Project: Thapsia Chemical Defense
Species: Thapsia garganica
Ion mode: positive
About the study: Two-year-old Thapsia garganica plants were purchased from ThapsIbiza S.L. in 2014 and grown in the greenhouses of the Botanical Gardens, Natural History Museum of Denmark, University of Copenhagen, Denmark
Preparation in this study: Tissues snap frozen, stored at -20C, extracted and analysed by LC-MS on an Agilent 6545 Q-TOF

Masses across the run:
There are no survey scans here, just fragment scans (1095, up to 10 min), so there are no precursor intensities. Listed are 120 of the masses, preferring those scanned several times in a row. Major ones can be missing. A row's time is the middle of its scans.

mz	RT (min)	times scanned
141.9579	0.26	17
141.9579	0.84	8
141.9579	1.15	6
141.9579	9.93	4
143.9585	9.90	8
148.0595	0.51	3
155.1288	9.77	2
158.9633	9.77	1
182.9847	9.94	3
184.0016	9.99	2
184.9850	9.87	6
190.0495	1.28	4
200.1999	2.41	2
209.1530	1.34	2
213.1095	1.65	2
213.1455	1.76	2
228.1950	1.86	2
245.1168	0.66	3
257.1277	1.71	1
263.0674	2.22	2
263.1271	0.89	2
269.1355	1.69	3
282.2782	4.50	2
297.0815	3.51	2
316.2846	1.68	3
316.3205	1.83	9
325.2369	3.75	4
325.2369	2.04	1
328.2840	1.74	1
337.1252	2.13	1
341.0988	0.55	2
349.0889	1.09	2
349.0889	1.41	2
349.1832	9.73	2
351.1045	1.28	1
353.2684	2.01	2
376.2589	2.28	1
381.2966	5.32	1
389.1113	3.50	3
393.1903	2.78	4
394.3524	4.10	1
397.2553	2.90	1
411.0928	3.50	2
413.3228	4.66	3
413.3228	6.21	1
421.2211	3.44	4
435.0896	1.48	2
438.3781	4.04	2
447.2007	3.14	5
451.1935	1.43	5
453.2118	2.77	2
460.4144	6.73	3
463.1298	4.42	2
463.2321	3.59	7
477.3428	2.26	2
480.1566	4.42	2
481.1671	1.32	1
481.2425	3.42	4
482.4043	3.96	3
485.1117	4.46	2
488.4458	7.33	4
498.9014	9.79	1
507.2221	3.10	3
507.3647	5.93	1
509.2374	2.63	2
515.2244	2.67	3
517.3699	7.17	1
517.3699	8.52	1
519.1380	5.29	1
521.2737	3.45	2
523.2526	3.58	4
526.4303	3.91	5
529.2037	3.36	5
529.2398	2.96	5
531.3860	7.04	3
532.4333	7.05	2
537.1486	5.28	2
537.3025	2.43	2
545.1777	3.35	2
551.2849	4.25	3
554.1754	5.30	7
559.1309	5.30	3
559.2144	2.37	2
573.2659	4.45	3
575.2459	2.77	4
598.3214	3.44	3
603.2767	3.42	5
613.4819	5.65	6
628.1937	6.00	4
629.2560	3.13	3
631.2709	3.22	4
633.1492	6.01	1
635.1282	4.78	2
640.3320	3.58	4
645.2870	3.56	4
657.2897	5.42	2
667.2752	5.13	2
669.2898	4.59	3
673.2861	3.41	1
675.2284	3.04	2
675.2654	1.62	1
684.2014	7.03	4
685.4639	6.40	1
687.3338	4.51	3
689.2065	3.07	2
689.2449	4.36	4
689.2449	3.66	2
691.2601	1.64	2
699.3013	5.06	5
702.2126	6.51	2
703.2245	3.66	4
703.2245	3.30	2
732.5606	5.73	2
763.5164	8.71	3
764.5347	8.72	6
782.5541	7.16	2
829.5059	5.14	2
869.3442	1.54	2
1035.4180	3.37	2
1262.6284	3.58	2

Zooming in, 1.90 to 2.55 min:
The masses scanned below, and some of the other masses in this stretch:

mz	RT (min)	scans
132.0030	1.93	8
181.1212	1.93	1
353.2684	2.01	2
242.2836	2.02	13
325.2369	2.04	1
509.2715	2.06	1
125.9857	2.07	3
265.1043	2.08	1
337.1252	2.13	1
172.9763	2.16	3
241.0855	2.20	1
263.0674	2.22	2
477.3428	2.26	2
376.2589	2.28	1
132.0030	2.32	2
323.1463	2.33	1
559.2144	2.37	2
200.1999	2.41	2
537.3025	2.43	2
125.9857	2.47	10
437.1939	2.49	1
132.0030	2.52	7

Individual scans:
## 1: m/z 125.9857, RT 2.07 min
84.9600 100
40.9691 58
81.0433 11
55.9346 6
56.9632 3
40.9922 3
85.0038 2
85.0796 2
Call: Likely inorganic or metal-containing ion.

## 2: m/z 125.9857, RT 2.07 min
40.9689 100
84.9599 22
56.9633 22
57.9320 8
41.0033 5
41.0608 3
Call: Likely inorganic or metal-containing ion.

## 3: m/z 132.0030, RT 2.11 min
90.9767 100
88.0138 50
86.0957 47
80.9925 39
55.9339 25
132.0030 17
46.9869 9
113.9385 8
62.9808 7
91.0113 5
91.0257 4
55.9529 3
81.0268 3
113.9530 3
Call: Likely salt cluster ion: C3H4NO2Na2+. This scan alone may not settle the call.

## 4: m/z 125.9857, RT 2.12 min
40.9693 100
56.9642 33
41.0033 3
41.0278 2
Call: Likely inorganic or metal-containing ion.

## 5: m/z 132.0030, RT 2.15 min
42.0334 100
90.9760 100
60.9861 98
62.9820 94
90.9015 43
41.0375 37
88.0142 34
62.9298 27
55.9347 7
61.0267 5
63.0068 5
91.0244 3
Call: Likely inorganic or metal-containing ion.

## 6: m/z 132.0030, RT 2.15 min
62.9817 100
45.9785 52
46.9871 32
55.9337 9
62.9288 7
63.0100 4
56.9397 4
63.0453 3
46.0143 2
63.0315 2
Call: Likely inorganic or metal-containing ion.

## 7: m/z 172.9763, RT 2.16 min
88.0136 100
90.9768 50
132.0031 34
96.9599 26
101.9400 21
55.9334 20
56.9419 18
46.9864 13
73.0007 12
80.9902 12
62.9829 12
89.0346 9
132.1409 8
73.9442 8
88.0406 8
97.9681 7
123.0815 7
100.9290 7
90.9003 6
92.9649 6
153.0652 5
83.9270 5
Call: Likely inorganic or metal-containing ion.

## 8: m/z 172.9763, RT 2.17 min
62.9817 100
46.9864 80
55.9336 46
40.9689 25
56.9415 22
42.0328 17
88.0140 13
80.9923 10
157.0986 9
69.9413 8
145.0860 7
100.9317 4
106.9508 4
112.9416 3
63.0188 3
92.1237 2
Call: Likely inorganic or metal-containing ion.

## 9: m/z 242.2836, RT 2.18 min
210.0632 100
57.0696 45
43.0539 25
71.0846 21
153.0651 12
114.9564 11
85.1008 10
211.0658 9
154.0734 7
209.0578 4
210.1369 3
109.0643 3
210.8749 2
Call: Peaks explained: 85.1008 C6H13+, 71.0846 C5H11+, 57.0696 C4H9+, 43.0539 C3H7+. Ion formula C16H36N+; adduct and structure open. Some main peaks are unassigned, so the spectrum may be mixed.

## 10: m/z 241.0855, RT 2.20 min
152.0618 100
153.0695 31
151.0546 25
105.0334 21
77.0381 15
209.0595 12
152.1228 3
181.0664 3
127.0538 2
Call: Diagnostic: 105.0334 benzoyl. Neutral formula C15H12O3 ([M+H]+); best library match Methyl 2-benzoylbenzoate, SMILES COC(=O)c1ccccc1C(=O)c1ccccc1.

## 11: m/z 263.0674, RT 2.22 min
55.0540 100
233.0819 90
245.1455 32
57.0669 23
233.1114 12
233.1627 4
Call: Elutes with scan 10, and together they fit one molecule, C15H12O3, as [M+H]+ there and [M+Na]+ here. The ion is then C15H12NaO3+.

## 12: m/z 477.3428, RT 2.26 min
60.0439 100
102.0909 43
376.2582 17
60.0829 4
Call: Formula candidates: C26H45N4O4+ 0.09. Low-mass fragments fit 60.0439 C2H6NO+.

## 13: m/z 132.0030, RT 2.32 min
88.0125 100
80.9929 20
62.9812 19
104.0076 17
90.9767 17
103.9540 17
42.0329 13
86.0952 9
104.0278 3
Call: Likely salt cluster ion: C3H4NO2Na2+. This scan alone may not settle the call.

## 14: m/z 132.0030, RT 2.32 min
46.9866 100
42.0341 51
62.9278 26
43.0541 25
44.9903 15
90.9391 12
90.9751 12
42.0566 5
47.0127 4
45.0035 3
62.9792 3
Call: Likely inorganic or metal-containing ion. This scan alone may not settle the call.

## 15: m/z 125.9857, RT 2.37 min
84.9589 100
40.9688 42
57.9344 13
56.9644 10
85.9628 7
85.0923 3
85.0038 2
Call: Likely inorganic or metal-containing ion.

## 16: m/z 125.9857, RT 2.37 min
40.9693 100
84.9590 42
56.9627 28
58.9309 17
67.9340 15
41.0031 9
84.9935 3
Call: Likely inorganic or metal-containing ion.

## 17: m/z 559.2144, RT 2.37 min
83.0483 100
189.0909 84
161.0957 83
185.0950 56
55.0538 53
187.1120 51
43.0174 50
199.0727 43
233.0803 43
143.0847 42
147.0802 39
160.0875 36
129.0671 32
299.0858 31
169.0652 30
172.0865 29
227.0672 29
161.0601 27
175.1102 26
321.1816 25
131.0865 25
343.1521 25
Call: C27H36NaO11+; most likely C27H36O11 as [M+Na]+. No structure assigned. Likely class: Carboxylic acids and derivatives. This scan alone may not settle the call.

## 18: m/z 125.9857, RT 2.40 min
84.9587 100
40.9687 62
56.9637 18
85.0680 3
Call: Likely inorganic or metal-containing ion.

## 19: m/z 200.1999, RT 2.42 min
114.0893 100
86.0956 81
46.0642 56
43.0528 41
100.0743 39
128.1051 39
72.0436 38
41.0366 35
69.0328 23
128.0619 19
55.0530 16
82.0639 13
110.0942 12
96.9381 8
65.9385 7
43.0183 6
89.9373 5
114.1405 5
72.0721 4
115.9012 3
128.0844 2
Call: Assigned ions: 86.0956 C5H12N+, 46.0642 C2H8N+. C12H26NO+; most likely C12H25NO as [M+H]+. No structure assigned.

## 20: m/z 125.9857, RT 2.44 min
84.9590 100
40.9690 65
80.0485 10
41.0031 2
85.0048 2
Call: Likely inorganic or metal-containing ion. This scan alone may not settle the call.

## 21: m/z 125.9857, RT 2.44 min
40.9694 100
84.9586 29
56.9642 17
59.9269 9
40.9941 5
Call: Likely inorganic or metal-containing ion. This scan alone may not settle the call.

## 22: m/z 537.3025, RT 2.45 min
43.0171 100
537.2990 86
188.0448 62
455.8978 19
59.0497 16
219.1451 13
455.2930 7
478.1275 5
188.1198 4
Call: Ion formula probably C27H46NaO9+. This scan alone may not settle the call.

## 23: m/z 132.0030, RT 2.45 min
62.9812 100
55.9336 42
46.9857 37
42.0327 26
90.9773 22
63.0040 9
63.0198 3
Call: Likely inorganic or metal-containing ion.

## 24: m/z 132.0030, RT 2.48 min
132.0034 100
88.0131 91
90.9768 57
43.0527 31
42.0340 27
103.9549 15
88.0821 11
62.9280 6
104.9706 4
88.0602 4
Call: Likely salt cluster ion: C3H4NO2Na2+. This scan alone may not settle the call.

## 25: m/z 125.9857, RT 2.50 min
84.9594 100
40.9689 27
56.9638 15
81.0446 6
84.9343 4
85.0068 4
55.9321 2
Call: Likely inorganic or metal-containing ion.

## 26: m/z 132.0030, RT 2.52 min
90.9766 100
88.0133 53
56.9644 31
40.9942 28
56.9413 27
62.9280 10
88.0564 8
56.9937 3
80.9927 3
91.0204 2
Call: Likely salt cluster ion: C3H4NO2Na2+. This scan alone may not settle the call.

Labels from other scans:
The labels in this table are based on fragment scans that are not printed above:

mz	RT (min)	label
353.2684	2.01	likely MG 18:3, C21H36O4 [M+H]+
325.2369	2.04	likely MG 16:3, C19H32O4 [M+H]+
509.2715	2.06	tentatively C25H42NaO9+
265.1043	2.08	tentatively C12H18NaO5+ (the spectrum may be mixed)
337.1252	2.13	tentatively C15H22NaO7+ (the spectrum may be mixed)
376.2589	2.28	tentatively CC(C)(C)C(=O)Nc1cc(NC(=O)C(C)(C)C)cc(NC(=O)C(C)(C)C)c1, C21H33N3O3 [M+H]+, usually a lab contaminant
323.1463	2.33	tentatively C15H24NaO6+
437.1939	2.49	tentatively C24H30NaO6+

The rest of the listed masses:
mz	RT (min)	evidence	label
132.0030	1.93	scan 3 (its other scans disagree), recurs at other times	probably a salt cluster ion (perhaps background, or a peak's tail)
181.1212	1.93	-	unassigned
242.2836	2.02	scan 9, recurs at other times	probably C16H36N+ (the spectrum may be mixed) (perhaps background, or a peak's tail)
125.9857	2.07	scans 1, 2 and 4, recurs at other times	probably an inorganic or metal-containing ion (perhaps background, or a peak's tail)
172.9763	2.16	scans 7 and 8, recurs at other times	probably an inorganic or metal-containing ion (perhaps background, or a peak's tail)
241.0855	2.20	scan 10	putatively Methyl 2-benzoylbenzoate, C15H12O3 [M+H]+, usually a lab contaminant
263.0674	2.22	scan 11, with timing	probably [M+Na]+ of the molecule that gives 241.0855 (putatively Methyl 2-benzoylbenzoate), usually a lab contaminant
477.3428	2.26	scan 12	unassigned
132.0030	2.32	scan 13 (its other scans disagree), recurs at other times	probably a salt cluster ion (perhaps background, or a peak's tail)
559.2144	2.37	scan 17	probably C27H36O11 [M+Na]+
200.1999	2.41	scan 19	probably C12H25NO [M+H]+
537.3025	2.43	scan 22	tentatively C27H46NaO9+
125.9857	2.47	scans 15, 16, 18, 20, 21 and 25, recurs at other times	probably an inorganic or metal-containing ion (perhaps background, or a peak's tail)
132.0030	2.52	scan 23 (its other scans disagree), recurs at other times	probably an inorganic or metal-containing ion (perhaps background, or a peak's tail)

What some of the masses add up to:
- At 2.20 min, 2 masses probably come from one molecule, putatively Methyl 2-benzoylbenzoate (C15H12O3), usually a lab contaminant: 241.0855 [M+H]+ and 263.0674 [M+Na]+.